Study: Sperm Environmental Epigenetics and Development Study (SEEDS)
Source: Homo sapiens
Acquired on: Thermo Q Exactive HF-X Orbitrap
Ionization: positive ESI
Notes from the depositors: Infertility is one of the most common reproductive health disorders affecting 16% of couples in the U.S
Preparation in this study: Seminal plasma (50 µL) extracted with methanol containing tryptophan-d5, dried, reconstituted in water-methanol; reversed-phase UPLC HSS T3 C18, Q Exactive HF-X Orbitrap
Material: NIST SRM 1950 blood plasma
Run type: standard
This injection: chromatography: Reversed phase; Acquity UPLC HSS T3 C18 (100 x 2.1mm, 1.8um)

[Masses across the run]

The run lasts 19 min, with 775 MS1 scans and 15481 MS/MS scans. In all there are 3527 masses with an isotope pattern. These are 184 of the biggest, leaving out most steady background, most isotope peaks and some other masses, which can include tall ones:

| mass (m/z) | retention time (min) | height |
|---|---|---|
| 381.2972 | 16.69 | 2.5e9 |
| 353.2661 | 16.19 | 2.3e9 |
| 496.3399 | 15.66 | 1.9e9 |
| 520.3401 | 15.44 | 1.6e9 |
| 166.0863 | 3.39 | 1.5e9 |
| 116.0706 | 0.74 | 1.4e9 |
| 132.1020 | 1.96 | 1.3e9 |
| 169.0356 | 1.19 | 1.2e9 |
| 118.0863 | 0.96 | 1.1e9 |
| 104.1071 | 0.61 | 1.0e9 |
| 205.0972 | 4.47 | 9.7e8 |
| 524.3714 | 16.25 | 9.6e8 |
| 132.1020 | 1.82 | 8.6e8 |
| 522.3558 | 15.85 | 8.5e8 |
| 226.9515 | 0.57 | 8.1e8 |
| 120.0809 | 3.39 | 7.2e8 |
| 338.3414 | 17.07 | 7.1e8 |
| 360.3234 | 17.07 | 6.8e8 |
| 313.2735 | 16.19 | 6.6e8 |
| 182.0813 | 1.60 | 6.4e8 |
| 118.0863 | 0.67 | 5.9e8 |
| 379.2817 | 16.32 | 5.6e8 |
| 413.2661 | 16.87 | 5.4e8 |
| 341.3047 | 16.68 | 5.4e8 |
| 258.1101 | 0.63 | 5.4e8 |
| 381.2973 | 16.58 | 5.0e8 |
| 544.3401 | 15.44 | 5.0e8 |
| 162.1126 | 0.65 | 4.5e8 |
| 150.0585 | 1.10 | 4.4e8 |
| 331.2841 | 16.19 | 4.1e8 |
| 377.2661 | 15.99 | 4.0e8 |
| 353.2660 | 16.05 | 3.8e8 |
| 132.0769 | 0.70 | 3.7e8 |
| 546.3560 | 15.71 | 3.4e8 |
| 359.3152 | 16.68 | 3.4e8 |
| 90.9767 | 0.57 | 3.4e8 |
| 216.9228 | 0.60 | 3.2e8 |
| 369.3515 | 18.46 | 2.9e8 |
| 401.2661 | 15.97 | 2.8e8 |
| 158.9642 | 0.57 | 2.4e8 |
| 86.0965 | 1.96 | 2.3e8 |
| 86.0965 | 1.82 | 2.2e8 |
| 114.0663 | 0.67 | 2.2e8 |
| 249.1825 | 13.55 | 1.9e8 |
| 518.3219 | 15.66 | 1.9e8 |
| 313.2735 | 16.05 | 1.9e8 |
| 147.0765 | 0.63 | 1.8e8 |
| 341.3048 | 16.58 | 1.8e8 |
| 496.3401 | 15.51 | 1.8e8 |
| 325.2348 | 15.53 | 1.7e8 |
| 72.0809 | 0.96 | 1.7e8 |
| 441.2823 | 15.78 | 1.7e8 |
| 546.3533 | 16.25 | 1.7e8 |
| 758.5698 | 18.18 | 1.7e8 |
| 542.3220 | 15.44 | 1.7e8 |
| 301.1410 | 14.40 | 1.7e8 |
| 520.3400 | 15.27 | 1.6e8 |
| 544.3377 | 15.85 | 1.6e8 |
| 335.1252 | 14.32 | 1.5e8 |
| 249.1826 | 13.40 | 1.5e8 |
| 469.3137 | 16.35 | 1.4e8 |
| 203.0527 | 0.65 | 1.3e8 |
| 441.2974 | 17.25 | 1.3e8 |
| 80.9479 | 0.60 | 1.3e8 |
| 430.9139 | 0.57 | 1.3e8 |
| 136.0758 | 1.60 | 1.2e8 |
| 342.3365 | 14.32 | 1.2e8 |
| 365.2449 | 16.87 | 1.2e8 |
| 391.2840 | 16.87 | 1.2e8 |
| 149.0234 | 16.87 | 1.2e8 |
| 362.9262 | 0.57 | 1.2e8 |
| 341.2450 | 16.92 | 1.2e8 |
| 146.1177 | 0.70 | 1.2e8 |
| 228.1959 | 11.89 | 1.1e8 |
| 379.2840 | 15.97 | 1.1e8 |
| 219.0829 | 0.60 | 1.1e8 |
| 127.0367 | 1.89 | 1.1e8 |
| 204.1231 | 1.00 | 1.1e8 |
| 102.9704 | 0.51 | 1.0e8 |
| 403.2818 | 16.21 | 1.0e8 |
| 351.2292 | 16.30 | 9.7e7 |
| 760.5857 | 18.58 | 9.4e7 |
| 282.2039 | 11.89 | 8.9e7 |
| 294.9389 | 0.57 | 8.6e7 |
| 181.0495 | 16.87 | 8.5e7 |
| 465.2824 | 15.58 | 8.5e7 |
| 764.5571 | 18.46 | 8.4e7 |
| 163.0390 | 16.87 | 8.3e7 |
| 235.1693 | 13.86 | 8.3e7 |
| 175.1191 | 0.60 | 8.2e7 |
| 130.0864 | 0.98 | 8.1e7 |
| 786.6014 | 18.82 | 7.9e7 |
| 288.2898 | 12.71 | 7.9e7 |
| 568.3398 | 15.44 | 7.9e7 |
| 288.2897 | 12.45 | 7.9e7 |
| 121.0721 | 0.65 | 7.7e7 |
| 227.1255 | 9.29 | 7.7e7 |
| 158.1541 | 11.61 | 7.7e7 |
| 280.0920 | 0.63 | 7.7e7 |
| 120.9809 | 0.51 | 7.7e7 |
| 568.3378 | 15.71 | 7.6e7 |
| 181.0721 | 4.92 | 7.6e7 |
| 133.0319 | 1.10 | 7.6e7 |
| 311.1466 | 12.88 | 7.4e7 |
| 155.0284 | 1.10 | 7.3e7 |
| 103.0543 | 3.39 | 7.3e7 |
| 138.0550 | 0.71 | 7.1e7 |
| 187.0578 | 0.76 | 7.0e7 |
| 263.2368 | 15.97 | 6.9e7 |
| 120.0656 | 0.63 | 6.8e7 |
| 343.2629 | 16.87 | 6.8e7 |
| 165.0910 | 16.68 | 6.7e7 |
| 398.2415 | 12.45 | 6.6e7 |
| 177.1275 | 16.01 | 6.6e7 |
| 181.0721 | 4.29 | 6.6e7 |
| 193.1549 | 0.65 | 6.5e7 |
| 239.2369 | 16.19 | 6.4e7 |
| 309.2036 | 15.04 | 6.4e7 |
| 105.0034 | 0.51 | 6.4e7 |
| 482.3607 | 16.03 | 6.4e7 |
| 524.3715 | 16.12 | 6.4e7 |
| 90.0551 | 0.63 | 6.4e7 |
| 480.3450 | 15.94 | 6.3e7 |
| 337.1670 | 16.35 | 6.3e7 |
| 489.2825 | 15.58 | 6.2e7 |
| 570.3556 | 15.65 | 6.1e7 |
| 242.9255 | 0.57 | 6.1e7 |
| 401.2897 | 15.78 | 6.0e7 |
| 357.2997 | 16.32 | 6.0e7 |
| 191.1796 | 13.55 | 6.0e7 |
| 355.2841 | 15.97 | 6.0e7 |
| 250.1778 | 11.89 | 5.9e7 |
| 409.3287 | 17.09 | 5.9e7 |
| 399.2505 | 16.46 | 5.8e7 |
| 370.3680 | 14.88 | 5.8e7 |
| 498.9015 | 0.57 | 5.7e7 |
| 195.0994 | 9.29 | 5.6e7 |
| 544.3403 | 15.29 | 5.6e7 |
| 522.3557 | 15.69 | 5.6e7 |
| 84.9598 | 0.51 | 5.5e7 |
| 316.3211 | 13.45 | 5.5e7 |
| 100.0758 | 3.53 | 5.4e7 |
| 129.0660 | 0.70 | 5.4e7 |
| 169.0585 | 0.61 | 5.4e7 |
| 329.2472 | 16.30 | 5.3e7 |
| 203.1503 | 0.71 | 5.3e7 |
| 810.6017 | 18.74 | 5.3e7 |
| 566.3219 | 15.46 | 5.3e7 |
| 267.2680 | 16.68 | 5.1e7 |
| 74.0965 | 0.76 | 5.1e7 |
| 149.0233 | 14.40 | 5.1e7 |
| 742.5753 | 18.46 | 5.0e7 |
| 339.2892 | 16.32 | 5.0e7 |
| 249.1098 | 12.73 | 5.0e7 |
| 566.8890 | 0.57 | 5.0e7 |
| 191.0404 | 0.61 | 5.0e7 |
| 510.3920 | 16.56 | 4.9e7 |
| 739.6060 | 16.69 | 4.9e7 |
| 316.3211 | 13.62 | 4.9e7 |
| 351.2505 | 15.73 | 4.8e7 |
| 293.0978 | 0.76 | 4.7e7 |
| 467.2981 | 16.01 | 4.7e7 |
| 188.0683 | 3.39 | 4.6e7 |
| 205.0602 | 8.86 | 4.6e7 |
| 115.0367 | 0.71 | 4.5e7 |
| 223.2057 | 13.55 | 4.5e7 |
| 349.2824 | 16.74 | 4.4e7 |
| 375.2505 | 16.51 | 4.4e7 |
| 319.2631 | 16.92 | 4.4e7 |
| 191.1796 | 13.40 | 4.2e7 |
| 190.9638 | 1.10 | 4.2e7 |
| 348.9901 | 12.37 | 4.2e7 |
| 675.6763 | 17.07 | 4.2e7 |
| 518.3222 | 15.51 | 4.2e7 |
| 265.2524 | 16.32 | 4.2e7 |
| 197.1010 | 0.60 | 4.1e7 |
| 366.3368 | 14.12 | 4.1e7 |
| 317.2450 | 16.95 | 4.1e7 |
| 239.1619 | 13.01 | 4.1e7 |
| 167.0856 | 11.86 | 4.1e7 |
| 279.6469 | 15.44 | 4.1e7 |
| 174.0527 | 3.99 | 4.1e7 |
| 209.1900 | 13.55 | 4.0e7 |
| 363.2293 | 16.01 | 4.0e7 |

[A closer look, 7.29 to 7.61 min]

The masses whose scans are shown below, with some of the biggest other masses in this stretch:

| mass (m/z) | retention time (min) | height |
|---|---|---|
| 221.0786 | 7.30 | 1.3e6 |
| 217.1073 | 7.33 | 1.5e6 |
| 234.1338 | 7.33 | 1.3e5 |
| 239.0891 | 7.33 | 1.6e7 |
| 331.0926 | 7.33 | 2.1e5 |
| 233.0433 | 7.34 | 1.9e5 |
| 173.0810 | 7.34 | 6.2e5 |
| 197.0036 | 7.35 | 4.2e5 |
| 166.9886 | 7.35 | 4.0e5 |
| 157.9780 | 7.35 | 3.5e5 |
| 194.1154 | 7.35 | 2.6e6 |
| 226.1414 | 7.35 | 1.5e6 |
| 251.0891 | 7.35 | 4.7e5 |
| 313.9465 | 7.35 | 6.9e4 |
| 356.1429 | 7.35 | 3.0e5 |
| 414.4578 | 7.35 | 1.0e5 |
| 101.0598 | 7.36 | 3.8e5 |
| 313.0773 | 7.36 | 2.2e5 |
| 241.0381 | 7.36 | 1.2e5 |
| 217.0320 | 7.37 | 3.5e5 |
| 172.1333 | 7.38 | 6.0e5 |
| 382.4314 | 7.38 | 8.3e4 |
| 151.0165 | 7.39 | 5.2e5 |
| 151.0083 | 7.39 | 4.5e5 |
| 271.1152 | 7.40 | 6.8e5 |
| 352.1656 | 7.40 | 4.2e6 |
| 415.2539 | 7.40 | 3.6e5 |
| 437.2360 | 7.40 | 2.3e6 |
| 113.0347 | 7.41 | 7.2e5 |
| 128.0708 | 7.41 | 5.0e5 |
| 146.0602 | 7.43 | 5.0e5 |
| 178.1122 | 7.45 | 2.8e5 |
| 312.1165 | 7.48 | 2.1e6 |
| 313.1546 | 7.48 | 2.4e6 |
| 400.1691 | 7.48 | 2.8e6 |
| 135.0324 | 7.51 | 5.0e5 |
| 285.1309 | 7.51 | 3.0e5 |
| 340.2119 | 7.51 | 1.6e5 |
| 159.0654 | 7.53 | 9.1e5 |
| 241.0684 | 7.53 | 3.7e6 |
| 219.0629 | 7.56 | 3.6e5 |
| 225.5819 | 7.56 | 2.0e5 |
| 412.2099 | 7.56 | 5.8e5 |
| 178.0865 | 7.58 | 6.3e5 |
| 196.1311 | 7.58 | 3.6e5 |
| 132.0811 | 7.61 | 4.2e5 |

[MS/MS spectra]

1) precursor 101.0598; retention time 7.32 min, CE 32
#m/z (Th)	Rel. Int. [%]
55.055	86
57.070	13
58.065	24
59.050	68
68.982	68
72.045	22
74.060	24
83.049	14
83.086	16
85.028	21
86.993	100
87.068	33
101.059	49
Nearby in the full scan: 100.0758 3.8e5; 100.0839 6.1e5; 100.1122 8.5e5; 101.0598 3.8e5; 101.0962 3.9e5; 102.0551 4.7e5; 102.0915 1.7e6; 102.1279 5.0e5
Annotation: The ion is C5H9O2+. The spectrum may be mixed.

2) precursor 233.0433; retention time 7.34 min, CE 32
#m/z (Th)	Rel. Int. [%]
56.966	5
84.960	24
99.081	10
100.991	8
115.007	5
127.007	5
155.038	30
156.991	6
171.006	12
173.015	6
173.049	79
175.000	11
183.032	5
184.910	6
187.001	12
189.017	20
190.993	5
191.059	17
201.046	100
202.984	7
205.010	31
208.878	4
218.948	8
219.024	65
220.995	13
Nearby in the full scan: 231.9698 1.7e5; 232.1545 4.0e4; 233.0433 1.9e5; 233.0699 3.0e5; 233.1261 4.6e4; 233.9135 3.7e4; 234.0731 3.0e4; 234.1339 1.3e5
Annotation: No annotation. The spectrum may be mixed.

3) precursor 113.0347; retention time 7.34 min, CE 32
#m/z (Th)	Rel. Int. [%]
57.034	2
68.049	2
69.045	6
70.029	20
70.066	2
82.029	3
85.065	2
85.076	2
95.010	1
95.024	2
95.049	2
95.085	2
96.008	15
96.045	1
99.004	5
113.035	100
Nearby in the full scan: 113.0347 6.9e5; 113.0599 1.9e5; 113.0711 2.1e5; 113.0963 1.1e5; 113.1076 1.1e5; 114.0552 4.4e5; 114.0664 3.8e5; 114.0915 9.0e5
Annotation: [M+H]+ of C4H4N2O2; best candidate, uncertain: Uracil, O=c1cc[nH]c(=O)[nH]1. The spectrum may be mixed.
Peak formulas, by exact mass:
113.035 C4H5N2O2+ precursor
96.008 C4H2NO2+ loss of NH3
95.024 C4H3N2O+ loss of H2O
70.029 C3H4NO+ loss of HNCO
69.045 C3H5N2+ loss of CO2
57.034 C3H5O+ loss of CN2O
Candidates for C4H4N2O2 [M+H]+, with the chance of each:
Uracil, O=c1cc[nH]c(=O)[nH]1: 66%
other: 34%

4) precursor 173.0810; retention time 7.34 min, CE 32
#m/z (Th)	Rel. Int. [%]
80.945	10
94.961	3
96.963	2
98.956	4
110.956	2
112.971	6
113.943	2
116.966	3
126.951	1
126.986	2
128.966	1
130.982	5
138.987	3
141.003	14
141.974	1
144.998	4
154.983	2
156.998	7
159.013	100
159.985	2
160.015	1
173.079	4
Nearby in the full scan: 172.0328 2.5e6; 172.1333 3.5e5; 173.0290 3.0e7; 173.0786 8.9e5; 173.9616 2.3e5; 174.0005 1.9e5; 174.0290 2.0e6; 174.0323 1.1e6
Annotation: Tentative composition C8H13O4+. Possibly formed in the source. Much of the strong signal is not assigned to this ion. The spectrum may be mixed.

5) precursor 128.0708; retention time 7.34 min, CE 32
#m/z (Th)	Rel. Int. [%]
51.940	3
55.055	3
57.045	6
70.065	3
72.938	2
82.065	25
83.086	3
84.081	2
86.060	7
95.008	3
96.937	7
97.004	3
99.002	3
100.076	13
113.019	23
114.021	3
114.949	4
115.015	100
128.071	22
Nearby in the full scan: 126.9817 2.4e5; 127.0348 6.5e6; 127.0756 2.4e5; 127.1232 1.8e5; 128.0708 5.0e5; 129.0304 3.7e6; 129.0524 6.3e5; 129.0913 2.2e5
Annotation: The ion is C6H10NO2+. This scan alone may not settle the call. Much of the strong signal is not assigned to this ion. The spectrum may be mixed.

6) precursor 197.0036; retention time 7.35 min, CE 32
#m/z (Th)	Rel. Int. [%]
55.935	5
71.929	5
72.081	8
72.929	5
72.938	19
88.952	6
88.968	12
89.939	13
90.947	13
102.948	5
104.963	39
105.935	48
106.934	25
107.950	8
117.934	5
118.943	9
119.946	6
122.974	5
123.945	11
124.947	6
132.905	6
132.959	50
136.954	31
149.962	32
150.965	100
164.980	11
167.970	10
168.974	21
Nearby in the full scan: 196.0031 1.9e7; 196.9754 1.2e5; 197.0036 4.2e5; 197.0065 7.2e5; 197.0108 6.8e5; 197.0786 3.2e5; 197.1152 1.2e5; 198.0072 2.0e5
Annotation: Likely inorganic or metal-containing ion. The spectrum may be mixed.

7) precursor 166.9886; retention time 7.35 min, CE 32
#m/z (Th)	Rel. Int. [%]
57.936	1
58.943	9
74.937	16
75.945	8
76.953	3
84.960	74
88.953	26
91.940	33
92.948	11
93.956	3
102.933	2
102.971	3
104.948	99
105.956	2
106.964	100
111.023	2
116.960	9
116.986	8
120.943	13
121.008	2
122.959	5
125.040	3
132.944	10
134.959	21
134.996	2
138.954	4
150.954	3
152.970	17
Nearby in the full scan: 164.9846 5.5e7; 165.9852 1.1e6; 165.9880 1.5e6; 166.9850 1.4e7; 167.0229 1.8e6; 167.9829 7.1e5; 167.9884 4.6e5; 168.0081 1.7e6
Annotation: Likely inorganic or metal-containing ion. The spectrum may be mixed.

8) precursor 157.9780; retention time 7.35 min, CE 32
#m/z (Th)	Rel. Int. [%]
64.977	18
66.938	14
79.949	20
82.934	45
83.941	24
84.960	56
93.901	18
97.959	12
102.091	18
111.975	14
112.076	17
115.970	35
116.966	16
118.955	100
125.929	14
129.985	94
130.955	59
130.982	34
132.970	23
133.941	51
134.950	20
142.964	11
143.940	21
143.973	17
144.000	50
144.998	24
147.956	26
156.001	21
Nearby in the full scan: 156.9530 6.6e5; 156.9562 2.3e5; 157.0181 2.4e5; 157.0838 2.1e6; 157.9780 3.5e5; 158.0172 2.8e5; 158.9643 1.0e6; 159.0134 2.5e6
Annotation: Likely inorganic or metal-containing ion. The spectrum may be mixed.

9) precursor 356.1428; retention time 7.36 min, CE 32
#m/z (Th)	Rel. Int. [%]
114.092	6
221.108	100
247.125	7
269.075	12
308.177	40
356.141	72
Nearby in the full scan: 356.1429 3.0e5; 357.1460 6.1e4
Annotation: Candidate ion formulas, none certain: C19H22N3O2S+, score 0.78. The first would be C19H21N3O2S as [M+H]+. If C19H22N3O2S+: fragment formulas: 308.177 C19H22N3O+, 269.075 C15H13N2OS+, 221.108 C15H13N2+, 114.092 C6H12NO+.

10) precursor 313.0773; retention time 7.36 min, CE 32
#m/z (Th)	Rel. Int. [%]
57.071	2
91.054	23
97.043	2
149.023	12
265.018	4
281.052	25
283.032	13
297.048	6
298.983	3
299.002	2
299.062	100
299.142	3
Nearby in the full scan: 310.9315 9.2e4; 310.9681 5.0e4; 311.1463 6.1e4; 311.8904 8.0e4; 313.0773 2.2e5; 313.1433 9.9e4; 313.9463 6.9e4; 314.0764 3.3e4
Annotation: Mass differences fit CH4O to 281.052. Fragments with one fitting formula: 91.054 C7H7+. Often a marker: 91.054 (benzyl or tropylium); isomers are possible.

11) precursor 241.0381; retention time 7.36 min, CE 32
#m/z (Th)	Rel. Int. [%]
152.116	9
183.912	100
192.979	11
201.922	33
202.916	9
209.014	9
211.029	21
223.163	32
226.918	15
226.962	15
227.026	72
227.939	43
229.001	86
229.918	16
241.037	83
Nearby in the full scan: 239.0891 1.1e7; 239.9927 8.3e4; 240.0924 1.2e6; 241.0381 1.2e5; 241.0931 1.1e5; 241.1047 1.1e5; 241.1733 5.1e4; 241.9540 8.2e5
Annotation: Likely metal adduct ion. The spectrum may be mixed.

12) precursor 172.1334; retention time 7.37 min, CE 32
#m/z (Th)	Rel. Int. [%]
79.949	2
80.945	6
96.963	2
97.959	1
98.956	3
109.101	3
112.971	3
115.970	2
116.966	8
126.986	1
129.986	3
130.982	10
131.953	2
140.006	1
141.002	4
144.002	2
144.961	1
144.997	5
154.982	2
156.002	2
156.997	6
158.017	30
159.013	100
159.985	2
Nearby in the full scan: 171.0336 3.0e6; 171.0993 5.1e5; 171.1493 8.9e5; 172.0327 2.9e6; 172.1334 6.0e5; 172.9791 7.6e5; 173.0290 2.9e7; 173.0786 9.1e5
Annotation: The ion is C9H18NO2+. Possibly formed in the source. Much of the strong signal is not assigned to this ion. The spectrum may be mixed.

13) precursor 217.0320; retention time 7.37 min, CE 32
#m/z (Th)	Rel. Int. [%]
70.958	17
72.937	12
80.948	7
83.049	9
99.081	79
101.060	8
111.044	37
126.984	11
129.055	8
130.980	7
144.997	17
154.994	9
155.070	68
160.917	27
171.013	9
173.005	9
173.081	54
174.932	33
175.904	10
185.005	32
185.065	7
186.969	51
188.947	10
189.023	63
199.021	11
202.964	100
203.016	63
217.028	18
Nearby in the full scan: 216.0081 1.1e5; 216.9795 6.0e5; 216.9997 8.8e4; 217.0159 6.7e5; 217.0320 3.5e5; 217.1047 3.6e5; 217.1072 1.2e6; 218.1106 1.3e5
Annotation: Tentative composition C6H10NaO7+. The call may need more than this one scan. The spectrum may be mixed.

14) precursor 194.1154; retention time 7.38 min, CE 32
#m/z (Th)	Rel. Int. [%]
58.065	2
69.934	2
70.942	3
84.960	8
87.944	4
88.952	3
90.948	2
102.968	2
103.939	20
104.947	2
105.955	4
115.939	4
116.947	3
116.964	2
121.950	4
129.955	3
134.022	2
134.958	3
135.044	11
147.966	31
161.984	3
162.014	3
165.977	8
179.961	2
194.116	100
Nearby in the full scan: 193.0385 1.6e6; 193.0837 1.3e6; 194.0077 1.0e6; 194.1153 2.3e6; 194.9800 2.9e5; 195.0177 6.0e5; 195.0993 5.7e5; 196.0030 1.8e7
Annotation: Likely inorganic or metal-containing ion.

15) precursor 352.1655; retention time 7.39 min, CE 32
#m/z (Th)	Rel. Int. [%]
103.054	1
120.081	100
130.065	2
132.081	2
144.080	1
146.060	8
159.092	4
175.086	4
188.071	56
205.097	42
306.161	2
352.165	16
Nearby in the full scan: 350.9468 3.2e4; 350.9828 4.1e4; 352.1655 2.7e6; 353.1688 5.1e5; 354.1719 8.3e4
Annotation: Level 2: H-phe-trp-oh | C20H21N3O3 | [M+H]+ | NC(Cc1ccccc1)C(=O)NC(Cc1c[nH]c2ccccc12)C(=O)O. Belongs to Carboxylic acids and derivatives.
Peak formulas, by exact mass:
352.165 C20H22N3O3+ precursor
306.161 C19H20N3O+ loss of CH2O2
205.097 C11H13N2O2+
188.071 C11H10NO2+
175.086 C10H11N2O+
159.092 C10H11N2+ tryptophan immonium
146.060 C9H8NO+
130.065 C9H8N+ indolylmethyl (quinolinium)
120.081 C8H10N+ phenylalanine immonium
103.054 C8H7+

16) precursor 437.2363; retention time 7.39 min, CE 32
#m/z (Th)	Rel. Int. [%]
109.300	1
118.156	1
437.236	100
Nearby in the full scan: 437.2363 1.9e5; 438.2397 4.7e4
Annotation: The ion is C18H38NaO10+. This ion alone may not settle the call.

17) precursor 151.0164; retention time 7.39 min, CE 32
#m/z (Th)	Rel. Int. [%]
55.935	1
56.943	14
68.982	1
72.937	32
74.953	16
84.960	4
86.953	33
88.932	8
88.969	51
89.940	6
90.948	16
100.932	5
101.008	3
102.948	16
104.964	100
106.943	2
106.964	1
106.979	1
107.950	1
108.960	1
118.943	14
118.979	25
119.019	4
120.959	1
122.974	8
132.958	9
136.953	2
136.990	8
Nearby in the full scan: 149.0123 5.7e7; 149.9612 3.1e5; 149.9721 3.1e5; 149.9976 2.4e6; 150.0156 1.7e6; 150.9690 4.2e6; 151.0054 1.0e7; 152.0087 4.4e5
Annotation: Likely inorganic or metal-containing ion. The spectrum may be mixed.

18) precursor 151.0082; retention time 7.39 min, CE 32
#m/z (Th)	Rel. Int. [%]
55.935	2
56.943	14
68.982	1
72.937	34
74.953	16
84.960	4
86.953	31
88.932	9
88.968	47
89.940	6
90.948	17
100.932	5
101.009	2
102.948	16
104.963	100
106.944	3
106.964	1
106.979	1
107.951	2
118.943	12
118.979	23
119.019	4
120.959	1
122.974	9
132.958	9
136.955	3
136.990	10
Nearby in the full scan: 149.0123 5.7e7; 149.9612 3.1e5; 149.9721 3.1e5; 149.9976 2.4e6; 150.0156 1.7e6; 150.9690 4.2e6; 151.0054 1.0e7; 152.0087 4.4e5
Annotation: Likely inorganic or metal-containing ion.

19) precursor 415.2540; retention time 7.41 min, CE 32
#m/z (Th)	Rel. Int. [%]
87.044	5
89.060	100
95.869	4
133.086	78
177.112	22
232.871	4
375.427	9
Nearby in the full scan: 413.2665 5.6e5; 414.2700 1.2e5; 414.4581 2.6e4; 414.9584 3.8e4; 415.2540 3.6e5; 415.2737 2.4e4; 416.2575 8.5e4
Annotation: [M+H]+ of C18H38O10: Nonaethylene glycol, OCCOCCOCCOCCOCCOCCOCCOCCOCCO.
Peak formulas, by exact mass:
177.112 C8H17O4+
133.086 C6H13O3+
89.060 C4H9O2+
87.044 C4H7O2+
Candidates for C18H38O10 [M+H]+, with the chance of each:
Nonaethylene glycol, OCCOCCOCCOCCOCCOCCOCCOCCOCCO: 92%
other: 8%

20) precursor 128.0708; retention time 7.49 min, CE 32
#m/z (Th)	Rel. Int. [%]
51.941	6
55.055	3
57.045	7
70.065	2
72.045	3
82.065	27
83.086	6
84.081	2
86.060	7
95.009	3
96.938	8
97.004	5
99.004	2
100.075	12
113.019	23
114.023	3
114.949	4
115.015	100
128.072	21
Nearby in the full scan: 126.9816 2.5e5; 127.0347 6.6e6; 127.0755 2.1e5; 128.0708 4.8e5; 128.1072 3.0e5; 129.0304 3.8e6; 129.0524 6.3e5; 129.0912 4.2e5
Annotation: The ion is C6H10NO2+. This scan alone may not settle the call. Much of the strong signal is not assigned to this ion. The spectrum may be mixed.

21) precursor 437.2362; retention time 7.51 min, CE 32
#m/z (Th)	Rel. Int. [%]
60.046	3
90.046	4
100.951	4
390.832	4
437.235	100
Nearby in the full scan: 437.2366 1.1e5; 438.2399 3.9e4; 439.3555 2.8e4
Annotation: Elutes with scan 19, and the two masses fit one molecule, C18H38O10, as [M+H]+ there and [M+Na]+ here. So this ion is probably C18H38NaO10+.

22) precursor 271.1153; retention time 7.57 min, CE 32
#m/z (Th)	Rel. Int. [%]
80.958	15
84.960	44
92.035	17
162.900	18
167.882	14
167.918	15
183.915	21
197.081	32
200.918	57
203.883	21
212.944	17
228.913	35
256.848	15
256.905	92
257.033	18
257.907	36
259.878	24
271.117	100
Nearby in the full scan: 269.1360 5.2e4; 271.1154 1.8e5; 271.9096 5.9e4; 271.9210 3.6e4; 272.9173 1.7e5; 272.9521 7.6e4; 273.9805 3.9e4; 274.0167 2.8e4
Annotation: Tentative composition C11H20NaO6+. This ion alone may not settle the call. Much of the strong signal is not assigned to this ion.

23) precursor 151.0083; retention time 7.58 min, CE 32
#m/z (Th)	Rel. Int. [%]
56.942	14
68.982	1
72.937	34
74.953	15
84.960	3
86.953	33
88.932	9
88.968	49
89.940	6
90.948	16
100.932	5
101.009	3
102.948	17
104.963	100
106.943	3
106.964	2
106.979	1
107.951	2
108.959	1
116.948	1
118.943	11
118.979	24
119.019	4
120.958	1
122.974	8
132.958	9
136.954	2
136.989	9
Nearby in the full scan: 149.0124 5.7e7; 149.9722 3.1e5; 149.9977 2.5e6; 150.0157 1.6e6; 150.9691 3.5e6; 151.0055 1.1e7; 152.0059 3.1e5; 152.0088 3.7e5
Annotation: Likely inorganic or metal-containing ion.

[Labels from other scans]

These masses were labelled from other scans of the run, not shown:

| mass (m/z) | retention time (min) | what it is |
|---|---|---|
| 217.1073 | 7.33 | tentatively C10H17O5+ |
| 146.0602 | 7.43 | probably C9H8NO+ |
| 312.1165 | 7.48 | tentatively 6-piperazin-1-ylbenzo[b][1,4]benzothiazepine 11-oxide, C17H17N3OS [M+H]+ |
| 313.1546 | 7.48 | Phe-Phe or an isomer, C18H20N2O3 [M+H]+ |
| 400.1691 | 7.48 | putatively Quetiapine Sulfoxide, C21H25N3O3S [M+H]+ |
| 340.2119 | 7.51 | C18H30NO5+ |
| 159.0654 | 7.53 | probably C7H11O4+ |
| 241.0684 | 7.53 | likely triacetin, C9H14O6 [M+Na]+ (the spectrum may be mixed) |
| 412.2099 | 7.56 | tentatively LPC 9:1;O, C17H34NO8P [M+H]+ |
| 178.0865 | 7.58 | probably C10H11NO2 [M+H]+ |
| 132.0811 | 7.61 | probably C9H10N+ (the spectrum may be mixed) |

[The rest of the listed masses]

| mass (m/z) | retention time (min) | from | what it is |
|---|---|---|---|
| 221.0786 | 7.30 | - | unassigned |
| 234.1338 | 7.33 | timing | probably [M+NH4]+ of the molecule that gives 217.1073 (tentatively C10H16O5) |
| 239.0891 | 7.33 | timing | probably [M+Na]+ of the molecule that gives 217.1073 (tentatively C10H16O5) |
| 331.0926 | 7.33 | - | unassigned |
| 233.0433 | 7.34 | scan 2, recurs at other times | unassigned (perhaps background, or a peak's tail) |
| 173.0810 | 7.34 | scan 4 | tentatively C8H13O4+ (the spectrum may be mixed) |
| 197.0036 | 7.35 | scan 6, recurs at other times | probably an inorganic or metal-containing ion (perhaps background, or a peak's tail) |
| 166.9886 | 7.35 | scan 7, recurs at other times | probably an inorganic or metal-containing ion (perhaps background, or a peak's tail) |
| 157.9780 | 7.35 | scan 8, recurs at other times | probably an inorganic or metal-containing ion (perhaps background, or a peak's tail) |
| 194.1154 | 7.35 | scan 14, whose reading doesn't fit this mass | unassigned |
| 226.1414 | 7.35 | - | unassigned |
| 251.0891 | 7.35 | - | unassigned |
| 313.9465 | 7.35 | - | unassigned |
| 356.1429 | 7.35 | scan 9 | unassigned |
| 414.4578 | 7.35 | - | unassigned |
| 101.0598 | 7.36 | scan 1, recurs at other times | probably C5H9O2+ (the spectrum may be mixed) (perhaps background, or a peak's tail) |
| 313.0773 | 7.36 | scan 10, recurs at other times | unassigned (perhaps background, or a peak's tail) |
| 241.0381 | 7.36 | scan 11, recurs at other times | probably a metal adduct ion (perhaps background, or a peak's tail) |
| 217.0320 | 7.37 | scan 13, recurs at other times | tentatively C6H10NaO7+ (the spectrum may be mixed) (perhaps background, or a peak's tail) |
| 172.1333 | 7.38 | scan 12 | probably C9H18NO2+ (the spectrum may be mixed) |
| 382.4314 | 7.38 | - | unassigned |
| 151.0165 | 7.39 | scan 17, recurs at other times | probably an inorganic or metal-containing ion (perhaps background, or a peak's tail) |
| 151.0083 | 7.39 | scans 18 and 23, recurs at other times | probably an inorganic or metal-containing ion (perhaps background, or a peak's tail) |
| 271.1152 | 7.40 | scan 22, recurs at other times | tentatively C11H20NaO6+ (the spectrum may be mixed) (perhaps background, or a peak's tail) |
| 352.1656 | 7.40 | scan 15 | putatively H-phe-trp-oh, C20H21N3O3 [M+H]+ |
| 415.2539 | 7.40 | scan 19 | Nonaethylene glycol, C18H38O10 [M+H]+, usually a lab contaminant |
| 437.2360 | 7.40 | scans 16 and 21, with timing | probably [M+Na]+ of the molecule that gives 415.2539 (Nonaethylene glycol), usually a lab contaminant |
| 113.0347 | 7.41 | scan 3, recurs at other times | tentatively Uracil, C4H4N2O2 [M+H]+ (the spectrum may be mixed) (perhaps background, or a peak's tail) |
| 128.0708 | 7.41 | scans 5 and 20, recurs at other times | probably C6H10NO2+ (the spectrum may be mixed) (perhaps background, or a peak's tail) |
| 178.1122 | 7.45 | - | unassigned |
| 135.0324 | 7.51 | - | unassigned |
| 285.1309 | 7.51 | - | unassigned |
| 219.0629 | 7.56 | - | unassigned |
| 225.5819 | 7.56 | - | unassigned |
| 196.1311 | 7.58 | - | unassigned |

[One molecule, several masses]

- At 7.33 min, 3 masses probably come from one molecule, C10H16O5: 217.1073 [M+H]+, 239.0891 [M+Na]+ and 234.1338 [M+NH4]+.
- At 7.40 min, 2 masses probably come from one molecule, Nonaethylene glycol (C18H38O10), usually a lab contaminant: 415.2539 [M+H]+ and 437.2360 [M+Na]+.